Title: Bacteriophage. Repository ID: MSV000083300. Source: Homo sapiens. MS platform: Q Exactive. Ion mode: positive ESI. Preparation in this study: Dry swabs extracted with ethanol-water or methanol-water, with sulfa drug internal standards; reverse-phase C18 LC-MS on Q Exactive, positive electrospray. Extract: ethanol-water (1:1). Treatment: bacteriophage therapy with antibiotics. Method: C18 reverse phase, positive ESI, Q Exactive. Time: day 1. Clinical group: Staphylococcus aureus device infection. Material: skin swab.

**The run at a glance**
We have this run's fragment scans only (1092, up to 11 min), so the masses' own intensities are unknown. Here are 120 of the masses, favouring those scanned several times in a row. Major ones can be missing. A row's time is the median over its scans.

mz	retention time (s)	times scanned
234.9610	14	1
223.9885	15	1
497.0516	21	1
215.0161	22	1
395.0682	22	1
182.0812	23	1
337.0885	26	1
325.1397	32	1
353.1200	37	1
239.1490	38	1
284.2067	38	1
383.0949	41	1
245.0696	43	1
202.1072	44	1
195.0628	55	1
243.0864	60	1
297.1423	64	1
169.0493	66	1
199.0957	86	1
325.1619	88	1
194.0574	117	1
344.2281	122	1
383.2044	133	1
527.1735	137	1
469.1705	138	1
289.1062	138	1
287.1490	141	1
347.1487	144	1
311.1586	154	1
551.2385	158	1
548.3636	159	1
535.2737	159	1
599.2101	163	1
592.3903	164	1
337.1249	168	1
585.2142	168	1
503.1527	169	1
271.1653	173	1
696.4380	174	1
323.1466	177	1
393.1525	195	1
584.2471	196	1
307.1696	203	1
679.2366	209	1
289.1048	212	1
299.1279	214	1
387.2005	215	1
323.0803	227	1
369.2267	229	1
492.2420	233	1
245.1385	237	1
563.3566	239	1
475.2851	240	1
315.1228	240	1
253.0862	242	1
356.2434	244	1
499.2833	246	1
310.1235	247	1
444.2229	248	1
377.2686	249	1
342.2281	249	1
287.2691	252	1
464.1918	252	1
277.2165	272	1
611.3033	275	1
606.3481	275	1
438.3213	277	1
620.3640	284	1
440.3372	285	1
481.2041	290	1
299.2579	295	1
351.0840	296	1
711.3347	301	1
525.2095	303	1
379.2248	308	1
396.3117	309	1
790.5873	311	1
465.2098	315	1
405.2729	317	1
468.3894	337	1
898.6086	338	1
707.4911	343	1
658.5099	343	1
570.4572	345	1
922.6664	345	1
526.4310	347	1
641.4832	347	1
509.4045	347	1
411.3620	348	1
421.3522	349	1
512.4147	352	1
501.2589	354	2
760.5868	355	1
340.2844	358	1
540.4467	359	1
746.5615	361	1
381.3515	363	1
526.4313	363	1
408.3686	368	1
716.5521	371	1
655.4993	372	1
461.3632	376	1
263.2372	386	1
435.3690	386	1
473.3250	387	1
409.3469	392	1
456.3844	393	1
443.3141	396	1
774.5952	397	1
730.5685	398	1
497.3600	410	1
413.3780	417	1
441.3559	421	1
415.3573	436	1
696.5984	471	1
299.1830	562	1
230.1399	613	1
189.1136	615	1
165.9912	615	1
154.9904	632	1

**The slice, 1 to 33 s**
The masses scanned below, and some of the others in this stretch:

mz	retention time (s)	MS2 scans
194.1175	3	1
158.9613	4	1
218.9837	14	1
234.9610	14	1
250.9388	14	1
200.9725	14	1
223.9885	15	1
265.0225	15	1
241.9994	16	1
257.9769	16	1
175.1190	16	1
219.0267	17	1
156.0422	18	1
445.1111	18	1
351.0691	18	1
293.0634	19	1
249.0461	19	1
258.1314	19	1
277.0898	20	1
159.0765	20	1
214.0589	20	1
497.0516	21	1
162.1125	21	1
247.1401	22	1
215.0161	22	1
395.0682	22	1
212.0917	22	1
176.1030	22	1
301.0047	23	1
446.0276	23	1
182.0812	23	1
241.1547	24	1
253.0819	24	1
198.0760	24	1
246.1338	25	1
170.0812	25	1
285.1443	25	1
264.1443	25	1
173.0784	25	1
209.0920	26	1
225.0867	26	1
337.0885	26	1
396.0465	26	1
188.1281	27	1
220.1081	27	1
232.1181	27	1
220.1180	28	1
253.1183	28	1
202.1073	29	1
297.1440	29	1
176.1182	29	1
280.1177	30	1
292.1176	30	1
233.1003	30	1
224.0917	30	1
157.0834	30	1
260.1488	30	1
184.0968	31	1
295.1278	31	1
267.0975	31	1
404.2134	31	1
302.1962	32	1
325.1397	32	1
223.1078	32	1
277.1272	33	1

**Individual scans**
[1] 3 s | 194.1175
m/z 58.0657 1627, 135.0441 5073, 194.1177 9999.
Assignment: Ion C11H16NO2+, likely [M]+ of C11H16NO2; structure open.
Assigned peaks:
194.1177 C11H16NO2+ precursor
135.0441 C8H7O2+ (loss of C3H9N)
58.0657 C3H8N+
Possible structures for C11H16NO2 [M]+ (probability):
(4-carboxyphenyl)methyl-trimethylazanium, C[N+](C)(C)Cc1ccc(C(=O)O)cc1 (52%)
(3-carboxyphenyl)methyl-trimethylazanium, C[N+](C)(C)Cc1cccc(C(=O)O)c1 (6%)
none of these (42%)

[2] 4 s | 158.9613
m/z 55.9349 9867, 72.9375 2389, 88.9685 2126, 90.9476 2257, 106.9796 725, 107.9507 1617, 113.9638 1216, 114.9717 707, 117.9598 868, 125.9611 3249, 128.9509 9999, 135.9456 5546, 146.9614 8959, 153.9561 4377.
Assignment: Likely salt cluster ion.

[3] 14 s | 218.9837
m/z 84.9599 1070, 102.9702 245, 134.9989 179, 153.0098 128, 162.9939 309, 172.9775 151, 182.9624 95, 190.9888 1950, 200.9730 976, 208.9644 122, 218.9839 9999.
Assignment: Probably not a sample metabolite as such: calcium adduct ion, CaC8H5NO4+.

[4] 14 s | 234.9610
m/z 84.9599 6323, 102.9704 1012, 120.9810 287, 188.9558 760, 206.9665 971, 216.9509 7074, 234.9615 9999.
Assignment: Likely inorganic or metal-containing ion.

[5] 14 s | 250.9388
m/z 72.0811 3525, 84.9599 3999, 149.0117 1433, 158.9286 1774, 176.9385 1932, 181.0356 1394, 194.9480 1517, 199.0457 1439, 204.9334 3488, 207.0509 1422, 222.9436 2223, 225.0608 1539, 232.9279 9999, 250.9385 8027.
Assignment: Likely inorganic or metal-containing ion.

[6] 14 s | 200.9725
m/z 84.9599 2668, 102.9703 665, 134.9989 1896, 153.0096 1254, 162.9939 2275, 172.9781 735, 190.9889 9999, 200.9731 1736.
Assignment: Probably not a sample metabolite as such: calcium adduct ion, CaC8H3NO3+.

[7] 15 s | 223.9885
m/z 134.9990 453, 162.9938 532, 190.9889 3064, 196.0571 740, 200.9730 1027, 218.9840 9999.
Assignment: Likely metal adduct ion.

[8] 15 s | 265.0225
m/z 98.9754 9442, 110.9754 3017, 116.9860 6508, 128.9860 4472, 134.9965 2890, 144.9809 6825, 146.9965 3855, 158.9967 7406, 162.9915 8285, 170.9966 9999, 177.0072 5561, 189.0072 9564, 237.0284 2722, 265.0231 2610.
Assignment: Probably not a sample metabolite as such: calcium adduct ion, CaC7H13O8+.

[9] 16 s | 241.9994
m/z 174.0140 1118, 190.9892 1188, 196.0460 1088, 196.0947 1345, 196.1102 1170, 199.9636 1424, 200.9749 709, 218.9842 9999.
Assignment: Likely inorganic or metal-containing ion.

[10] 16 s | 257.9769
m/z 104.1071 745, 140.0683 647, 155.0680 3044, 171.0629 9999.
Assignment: Likely inorganic or metal-containing ion. This scan alone may not settle the call.

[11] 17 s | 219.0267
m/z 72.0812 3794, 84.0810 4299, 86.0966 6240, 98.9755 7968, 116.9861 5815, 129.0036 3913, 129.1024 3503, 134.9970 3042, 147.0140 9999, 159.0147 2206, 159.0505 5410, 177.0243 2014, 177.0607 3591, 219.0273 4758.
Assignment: No formula scored well. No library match.

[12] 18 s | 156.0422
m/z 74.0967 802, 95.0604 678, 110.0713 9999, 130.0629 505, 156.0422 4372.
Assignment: No formula scored well. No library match.

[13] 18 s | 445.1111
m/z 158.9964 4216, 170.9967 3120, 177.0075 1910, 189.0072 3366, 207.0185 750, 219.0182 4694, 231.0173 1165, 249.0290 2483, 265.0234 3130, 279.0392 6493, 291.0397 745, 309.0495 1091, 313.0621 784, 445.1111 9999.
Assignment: Likely metal adduct ion.

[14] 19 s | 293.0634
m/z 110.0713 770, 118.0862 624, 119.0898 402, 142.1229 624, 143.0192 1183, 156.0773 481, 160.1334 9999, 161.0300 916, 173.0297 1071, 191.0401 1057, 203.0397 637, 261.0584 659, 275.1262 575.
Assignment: Ion formula probably C12H14NaO7+. This ion alone may not settle the call. Some main peaks are unassigned, so the spectrum may be mixed.

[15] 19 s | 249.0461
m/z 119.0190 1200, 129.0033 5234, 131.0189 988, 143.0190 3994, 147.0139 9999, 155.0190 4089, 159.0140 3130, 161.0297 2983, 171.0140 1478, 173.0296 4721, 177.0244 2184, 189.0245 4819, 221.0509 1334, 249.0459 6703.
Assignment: Mass differences fit CO to 221.0509, C2H4O2 to 189.0245. No formula scored well. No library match.

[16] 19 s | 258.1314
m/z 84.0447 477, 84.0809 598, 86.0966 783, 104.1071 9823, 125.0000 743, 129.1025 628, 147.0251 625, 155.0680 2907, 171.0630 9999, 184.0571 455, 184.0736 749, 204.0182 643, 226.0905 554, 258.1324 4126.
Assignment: By mass alone: 129.1025 C6H13N2O+, 104.1071 C5H14NO+, 86.0966 C5H12N+, 84.0809 C5H10N+. Commonly read as 104.1071 (choline), though other structures fit. No formula scored well. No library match.

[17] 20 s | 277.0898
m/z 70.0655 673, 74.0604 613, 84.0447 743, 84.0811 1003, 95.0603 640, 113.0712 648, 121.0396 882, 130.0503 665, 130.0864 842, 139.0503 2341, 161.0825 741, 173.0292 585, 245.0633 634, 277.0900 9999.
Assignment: Possibly a dimer of the ion at 139.0503. Mass differences fit CH4O to 245.0633. By mass alone: 161.0825 C8H9N4+, 139.0503 C6H7N2O2+, 130.0864 C6H12NO2+, 130.0503 C5H8NO3+, 113.0712 C5H9N2O+, 95.0603 C5H7N2+, 84.0811 C5H10N+, 84.0447 C4H6NO+, 74.0604 C3H8NO+, 70.0655 C4H8N+. Commonly read as 84.0811 (lysine or pipecolate immonium), 84.0447 (glutamate or glutamine fragment), 70.0655 (proline immonium), though other structures fit. No formula scored well. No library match.

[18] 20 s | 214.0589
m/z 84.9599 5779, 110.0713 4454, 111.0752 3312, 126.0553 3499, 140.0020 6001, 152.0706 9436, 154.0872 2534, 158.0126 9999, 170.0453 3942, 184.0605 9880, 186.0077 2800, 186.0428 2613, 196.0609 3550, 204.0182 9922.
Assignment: Ion formula probably C6H13KN3O3+. This ion alone may not settle the call.

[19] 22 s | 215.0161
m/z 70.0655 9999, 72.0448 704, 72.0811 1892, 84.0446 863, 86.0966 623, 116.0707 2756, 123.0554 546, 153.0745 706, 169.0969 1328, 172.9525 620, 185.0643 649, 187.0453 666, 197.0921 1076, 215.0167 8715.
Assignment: No formula scored well. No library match.

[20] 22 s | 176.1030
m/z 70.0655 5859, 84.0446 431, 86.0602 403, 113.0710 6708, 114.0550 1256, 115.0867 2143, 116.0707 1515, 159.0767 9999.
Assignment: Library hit: Citrulline; C6H13N3O3; [M+H]+; NC(=O)NCCCC(N)C(=O)O. Stereochemistry is not determined.
Assigned peaks:
159.0767 C6H11N2O3+ (loss of NH3)
116.0707 C5H10NO2+ (loss of CH4N2O)
115.0867 C5H11N2O+ (loss of CH3NO2)
114.0550 C5H8NO2+ (loss of CH6N2O)
113.0710 C5H9N2O+ (loss of CH5NO2)
86.0602 C4H8NO+ (loss of C2H6N2O2)
70.0655 C4H8N+

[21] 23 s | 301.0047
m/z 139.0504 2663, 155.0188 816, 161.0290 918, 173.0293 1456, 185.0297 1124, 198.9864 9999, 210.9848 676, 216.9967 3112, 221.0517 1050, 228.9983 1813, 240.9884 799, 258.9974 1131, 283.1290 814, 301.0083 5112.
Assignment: No formula scored well. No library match.

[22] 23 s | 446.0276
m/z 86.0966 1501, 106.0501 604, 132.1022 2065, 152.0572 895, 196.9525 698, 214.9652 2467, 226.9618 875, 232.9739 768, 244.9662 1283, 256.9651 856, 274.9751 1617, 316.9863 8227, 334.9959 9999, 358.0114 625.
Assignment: Mass differences fit C5H7NO3 to 316.9863. By mass alone: 132.1022 C6H14NO2+, 106.0501 C3H8NO3+, 86.0966 C5H12N+. Commonly read as 86.0966 (leucine or isoleucine immonium), though other structures fit. No formula scored well. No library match.

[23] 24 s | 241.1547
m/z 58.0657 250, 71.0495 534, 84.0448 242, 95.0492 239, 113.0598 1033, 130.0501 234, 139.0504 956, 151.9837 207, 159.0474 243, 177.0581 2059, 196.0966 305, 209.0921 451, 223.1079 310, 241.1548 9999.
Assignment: Ion formula probably C12H21N2O3+.
Assigned peaks:
241.1548 C12H21N2O3+ precursor
196.0966 C10H14NO3+ (loss of C2H7N)
139.0504 C6H7N2O2+
130.0501 C5H8NO3+
113.0598 C6H9O2+
95.0492 C6H7O+
84.0448 C4H6NO+
71.0495 C4H7O+
58.0657 C3H8N+

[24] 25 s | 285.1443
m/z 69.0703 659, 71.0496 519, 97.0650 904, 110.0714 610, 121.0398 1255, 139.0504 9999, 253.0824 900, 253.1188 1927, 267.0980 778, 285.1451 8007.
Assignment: [M+H]+ of C13H20N2O5, probably Palythene, CC=CNC1=C(OC)C(=NCC(=O)O)CC(O)(CO)C1. Class: Carboxylic acids and derivatives. This scan alone may not settle the call.
Assigned peaks:
285.1451 C13H21N2O5+ precursor
253.1188 C12H17N2O4+ (loss of CH4O)
139.0504 C6H7N2O2+
121.0398 C6H5N2O+
97.0650 C6H9O+
71.0496 C4H7O+
69.0703 C5H9+
Possible structures for C13H20N2O5 [M+H]+ (probability):
Palythene, CC=CNC1=C(OC)C(=NCC(=O)O)CC(O)(CO)C1 (88%)
none of these (12%)

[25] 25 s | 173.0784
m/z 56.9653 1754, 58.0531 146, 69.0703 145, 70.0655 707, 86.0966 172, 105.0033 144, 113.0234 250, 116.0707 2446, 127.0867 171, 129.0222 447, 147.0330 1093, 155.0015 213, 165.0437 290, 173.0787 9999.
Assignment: By mass alone: 127.0867 C6H11N2O+, 116.0707 C5H10NO2+, 113.0234 C5H5O3+, 70.0655 C4H8N+. Commonly read as 70.0655 (proline immonium), though other structures fit. No formula scored well. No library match.

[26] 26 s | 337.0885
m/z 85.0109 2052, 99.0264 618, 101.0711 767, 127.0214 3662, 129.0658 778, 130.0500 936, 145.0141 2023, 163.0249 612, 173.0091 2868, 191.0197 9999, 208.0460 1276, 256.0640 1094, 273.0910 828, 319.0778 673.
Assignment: Ion C12H21N2O5S2+, likely [M+H]+ of C12H20N2O5S2; structure open. Class: Carboxylic acids and derivatives.
Assigned peaks:
319.0778 C12H19N2O4S2+ (loss of H2O)
273.0910 C11H17N2O4S+ (loss of CH4OS)
256.0640 C11H14NO4S+
208.0460 C7H14NO2S2+
191.0197 C7H11O2S2+
173.0091 C7H9OS2+
163.0249 C6H11OS2+
130.0500 C5H8NO3+
129.0658 C5H9N2O2+
127.0214 C6H7OS+
101.0711 C4H9N2O+
99.0264 C5H7S+
85.0109 C4H5S+

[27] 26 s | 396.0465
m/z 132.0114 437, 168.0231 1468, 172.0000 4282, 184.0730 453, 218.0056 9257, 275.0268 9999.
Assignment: Candidate ion formulas, none certain: C16H12F2N3O5S+, score 0.27. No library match.

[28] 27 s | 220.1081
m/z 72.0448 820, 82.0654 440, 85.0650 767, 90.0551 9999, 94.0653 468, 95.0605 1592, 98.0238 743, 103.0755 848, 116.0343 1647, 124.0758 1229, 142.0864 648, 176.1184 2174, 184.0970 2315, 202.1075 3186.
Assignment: Ion C11H14N3O2+, likely [M+H]+ of C11H13N3O2; structure open.
Assigned peaks:
176.1184 C10H14N3+ (loss of CO2)
142.0864 C7H12NO2+ (loss of C4H2N2)
124.0758 C7H10NO+ (loss of C4H4N2O)
103.0755 C5H11O2+
98.0238 C4H4NO2+
95.0605 C5H7N2+
94.0653 C6H8N+
90.0551 C3H8NO2+
85.0650 C5H9O+
82.0654 C5H8N+
72.0448 C3H6NO+

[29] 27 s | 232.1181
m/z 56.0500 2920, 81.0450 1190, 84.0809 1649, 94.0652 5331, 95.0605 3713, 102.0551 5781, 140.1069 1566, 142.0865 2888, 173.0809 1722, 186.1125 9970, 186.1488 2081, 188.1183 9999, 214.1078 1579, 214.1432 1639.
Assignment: Ion C10H18NO5+, likely [M+H]+ of C10H17NO5; structure open.
Assigned peaks:
214.1078 C10H16NO4+ (loss of H2O)
186.1125 C9H16NO3+ (loss of CH2O2)
173.0809 C8H13O4+ (loss of C2H5NO)
142.0865 C7H12NO2+ (loss of C3H6O3)
140.1069 C8H14NO+ (loss of C2H4O4)
102.0551 C4H8NO2+
94.0652 C6H8N+
84.0809 C5H10N+
56.0500 C3H6N+
Possible structures for C10H17NO5 [M+H]+ (probability):
CC(C)C(C(=O)O)N1CC(O)CC1C(=O)O (43%)
CC(=O)CC(C)NC(CCC(=O)O)C(=O)O (in silico) (3%)
none of these (54%)

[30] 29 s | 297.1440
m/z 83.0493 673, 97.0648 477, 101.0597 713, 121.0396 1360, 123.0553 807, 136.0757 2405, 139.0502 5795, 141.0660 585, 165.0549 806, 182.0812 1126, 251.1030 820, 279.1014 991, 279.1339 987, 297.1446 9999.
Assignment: Ion formula probably C14H21N2O5+. This ion alone may not settle the call.
Assigned peaks:
297.1446 C14H21N2O5+ precursor
279.1339 C14H19N2O4+ (loss of H2O)
251.1030 C12H15N2O4+ (loss of C2H6O)
182.0812 C9H12NO3+
165.0549 C9H9O3+
141.0660 C6H9N2O2+
139.0502 C6H7N2O2+
136.0757 C8H10NO+
123.0553 C6H7N2O+
121.0396 C6H5N2O+
101.0597 C5H9O2+
97.0648 C6H9O+
83.0493 C5H7O+

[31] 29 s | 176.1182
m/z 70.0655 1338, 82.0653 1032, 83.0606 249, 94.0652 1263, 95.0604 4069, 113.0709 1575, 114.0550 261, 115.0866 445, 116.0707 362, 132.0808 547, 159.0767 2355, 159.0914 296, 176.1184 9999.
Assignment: Ion C10H14N3+, likely [M+H]+ of C10H13N3; structure open.
Assigned peaks:
176.1184 C10H14N3+ precursor
159.0914 C10H11N2+ (loss of NH3)
132.0808 C9H10N+ (loss of CH4N2)
95.0604 C5H7N2+ (loss of C5H7N)
94.0652 C6H8N+ (loss of C4H6N2)
83.0606 C4H7N2+ (loss of C6H7N)
82.0653 C5H8N+ (loss of C5H6N2)
70.0655 C4H8N+

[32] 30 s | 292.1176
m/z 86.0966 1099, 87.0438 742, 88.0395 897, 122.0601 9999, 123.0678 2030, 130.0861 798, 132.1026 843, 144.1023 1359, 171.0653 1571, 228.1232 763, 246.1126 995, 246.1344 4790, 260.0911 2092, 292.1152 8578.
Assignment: Mass differences fit CH4O to 260.0911. By mass alone: 171.0653 C8H11O4+, 144.1023 C7H14NO2+, 130.0861 C6H12NO2+, 122.0601 C7H8NO+, 88.0395 C3H6NO2+, 87.0438 C4H7O2+, 86.0966 C5H12N+. No formula scored well. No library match.

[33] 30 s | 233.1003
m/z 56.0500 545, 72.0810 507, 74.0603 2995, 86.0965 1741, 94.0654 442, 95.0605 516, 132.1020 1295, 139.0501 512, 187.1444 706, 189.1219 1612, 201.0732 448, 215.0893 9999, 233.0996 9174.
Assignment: Mass differences fit H2O to 215.0893. By mass alone: 139.0501 C6H7N2O2+, 95.0605 C5H7N2+, 86.0965 C5H12N+, 74.0603 C3H8NO+, 72.0810 C4H10N+, 56.0500 C3H6N+. Commonly read as 86.0965 (leucine or isoleucine immonium), though other structures fit. No formula scored well. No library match.

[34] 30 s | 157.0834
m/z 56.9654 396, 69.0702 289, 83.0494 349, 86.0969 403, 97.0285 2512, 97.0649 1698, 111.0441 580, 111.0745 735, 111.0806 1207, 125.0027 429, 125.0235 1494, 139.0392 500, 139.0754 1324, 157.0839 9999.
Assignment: By mass alone: 111.0441 C6H7O2+, 97.0285 C5H5O2+, 83.0494 C5H7O+. No formula scored well. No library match.

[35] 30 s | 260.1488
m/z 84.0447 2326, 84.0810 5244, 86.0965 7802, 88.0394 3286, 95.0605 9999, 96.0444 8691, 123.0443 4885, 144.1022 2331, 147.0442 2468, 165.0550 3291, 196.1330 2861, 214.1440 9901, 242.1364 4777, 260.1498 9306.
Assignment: Ion C12H22NO5+, likely [M+H]+ of C12H21NO5; structure open.
Assigned peaks:
260.1498 C12H22NO5+ precursor
214.1440 C11H20NO3+ (loss of CH2O2)
196.1330 C11H18NO2+ (loss of CH2O2 + H2O)
165.0550 C9H9O3+
147.0442 C9H7O2+
144.1022 C7H14NO2+
123.0443 C7H7O2+
96.0444 C5H6NO+
88.0394 C3H6NO2+
86.0965 C5H12N+
84.0810 C5H10N+
84.0447 C4H6NO+

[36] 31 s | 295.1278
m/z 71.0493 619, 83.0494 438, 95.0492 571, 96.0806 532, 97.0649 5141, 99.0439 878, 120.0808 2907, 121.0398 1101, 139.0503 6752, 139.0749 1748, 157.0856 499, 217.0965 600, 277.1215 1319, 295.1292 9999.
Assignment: Ion C14H19N2O5+, likely [M+H]+ of C14H18N2O5; structure open.
Assigned peaks:
295.1292 C14H19N2O5+ precursor
217.0965 C12H13N2O2+ (loss of C2H6O3)
157.0856 C8H13O3+
139.0749 C8H11O2+
139.0503 C6H7N2O2+
121.0398 C6H5N2O+
120.0808 C8H10N+
99.0439 C5H7O2+
97.0649 C6H9O+
96.0806 C6H10N+
95.0492 C6H7O+
83.0494 C5H7O+
71.0493 C4H7O+

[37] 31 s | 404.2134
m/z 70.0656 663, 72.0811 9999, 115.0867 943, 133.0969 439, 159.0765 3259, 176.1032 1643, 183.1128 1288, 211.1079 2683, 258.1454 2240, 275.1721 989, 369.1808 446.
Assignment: Tentatively CC(C)C(NC(=O)C(N)CCC(=O)O)C(=O)NC(CCCNC(N)=O)C(=O)O or a related isomer (C16H29N5O7, [M+H]+).
Assigned peaks:
275.1721 C11H23N4O4+
258.1454 C11H20N3O4+
211.1079 C10H15N2O3+
183.1128 C9H15N2O2+
176.1032 C6H14N3O3+
159.0765 C6H11N2O3+
133.0969 C5H13N2O2+
115.0867 C5H11N2O+
72.0811 C4H10N+
70.0656 C4H8N+

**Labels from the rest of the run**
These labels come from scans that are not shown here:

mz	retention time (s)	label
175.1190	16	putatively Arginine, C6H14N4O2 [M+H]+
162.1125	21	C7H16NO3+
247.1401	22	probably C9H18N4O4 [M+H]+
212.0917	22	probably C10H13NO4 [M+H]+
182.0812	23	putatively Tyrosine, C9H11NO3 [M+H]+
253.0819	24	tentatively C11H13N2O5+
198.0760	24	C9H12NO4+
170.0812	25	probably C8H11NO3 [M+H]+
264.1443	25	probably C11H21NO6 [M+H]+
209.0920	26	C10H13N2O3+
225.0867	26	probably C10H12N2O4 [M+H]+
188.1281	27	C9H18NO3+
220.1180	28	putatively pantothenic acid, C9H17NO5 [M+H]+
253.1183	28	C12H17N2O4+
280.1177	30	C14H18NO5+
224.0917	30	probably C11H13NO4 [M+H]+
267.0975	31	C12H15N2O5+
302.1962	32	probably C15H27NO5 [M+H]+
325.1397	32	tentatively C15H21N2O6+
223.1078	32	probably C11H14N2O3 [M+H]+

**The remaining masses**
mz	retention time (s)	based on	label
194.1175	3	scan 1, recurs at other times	probably C11H16NO2 [M]+ (perhaps background, or a peak's tail)
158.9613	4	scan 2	probably a salt cluster ion
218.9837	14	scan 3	probably a calcium adduct ion
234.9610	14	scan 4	probably an inorganic or metal-containing ion
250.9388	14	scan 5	probably an inorganic or metal-containing ion
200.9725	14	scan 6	probably a calcium adduct ion
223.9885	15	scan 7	probably a metal adduct ion
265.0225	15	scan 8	probably a calcium adduct ion
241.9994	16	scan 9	probably an inorganic or metal-containing ion
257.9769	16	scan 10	probably an inorganic or metal-containing ion
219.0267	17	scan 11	unassigned
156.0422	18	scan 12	unassigned
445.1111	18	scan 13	probably a metal adduct ion
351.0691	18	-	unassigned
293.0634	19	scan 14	tentatively C12H14NaO7+ (the spectrum may be mixed)
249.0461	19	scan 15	unassigned
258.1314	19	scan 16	unassigned
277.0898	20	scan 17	unassigned
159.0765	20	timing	probably [M+H-NH3]+ of the molecule that gives 176.1030 (putatively Citrulline)
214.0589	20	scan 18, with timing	probably [M+K]+ of the molecule that gives 176.1030 (putatively Citrulline)
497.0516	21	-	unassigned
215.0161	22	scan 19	unassigned
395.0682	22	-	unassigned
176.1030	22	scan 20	putatively Citrulline, C6H13N3O3 [M+H]+
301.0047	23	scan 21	unassigned
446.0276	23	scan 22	unassigned
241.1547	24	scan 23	tentatively C12H21N2O3+
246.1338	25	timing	probably [M+H-H2O]+ of the molecule that gives 264.1443 (C11H21NO6)
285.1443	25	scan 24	likely Palythene, C13H20N2O5 [M+H]+
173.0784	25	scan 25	unassigned
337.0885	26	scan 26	probably C12H20N2O5S2 [M+H]+
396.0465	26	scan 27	unassigned
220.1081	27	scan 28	probably C11H13N3O2 [M+H]+
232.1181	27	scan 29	probably C10H17NO5 [M+H]+
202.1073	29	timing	probably [M+H-H2O]+ of the molecule that gives 220.1180 (putatively pantothenic acid)
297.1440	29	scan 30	tentatively C14H21N2O5+
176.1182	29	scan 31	probably C10H13N3 [M+H]+
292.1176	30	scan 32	unassigned
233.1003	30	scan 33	unassigned
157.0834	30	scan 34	unassigned
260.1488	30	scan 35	probably C12H21NO5 [M+H]+
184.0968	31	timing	probably [M+H-2H2O]+ of the molecule that gives 220.1180 (putatively pantothenic acid)
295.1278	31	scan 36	probably C14H18N2O5 [M+H]+
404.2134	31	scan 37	tentatively CC(C)C(NC(=O)C(N)CCC(=O)O)C(=O)NC(CCCNC(N)=O)C(=O)O or an isomer, C16H29N5O7 [M+H]+
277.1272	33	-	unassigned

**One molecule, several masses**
- At 22 s, 3 masses probably come from one molecule, putatively Citrulline (C6H13N3O3): 176.1030 [M+H]+, 214.0589 [M+K]+ and 159.0765 [M+H-NH3]+.
- At 25 s, 2 masses probably come from one molecule, C11H21NO6: 264.1443 [M+H]+ and 246.1338 [M+H-H2O]+.
- At 28 s, 3 masses probably come from one molecule, putatively pantothenic acid (C9H17NO5): 220.1180 [M+H]+, 202.1073 [M+H-H2O]+ and 184.0968 [M+H-2H2O]+.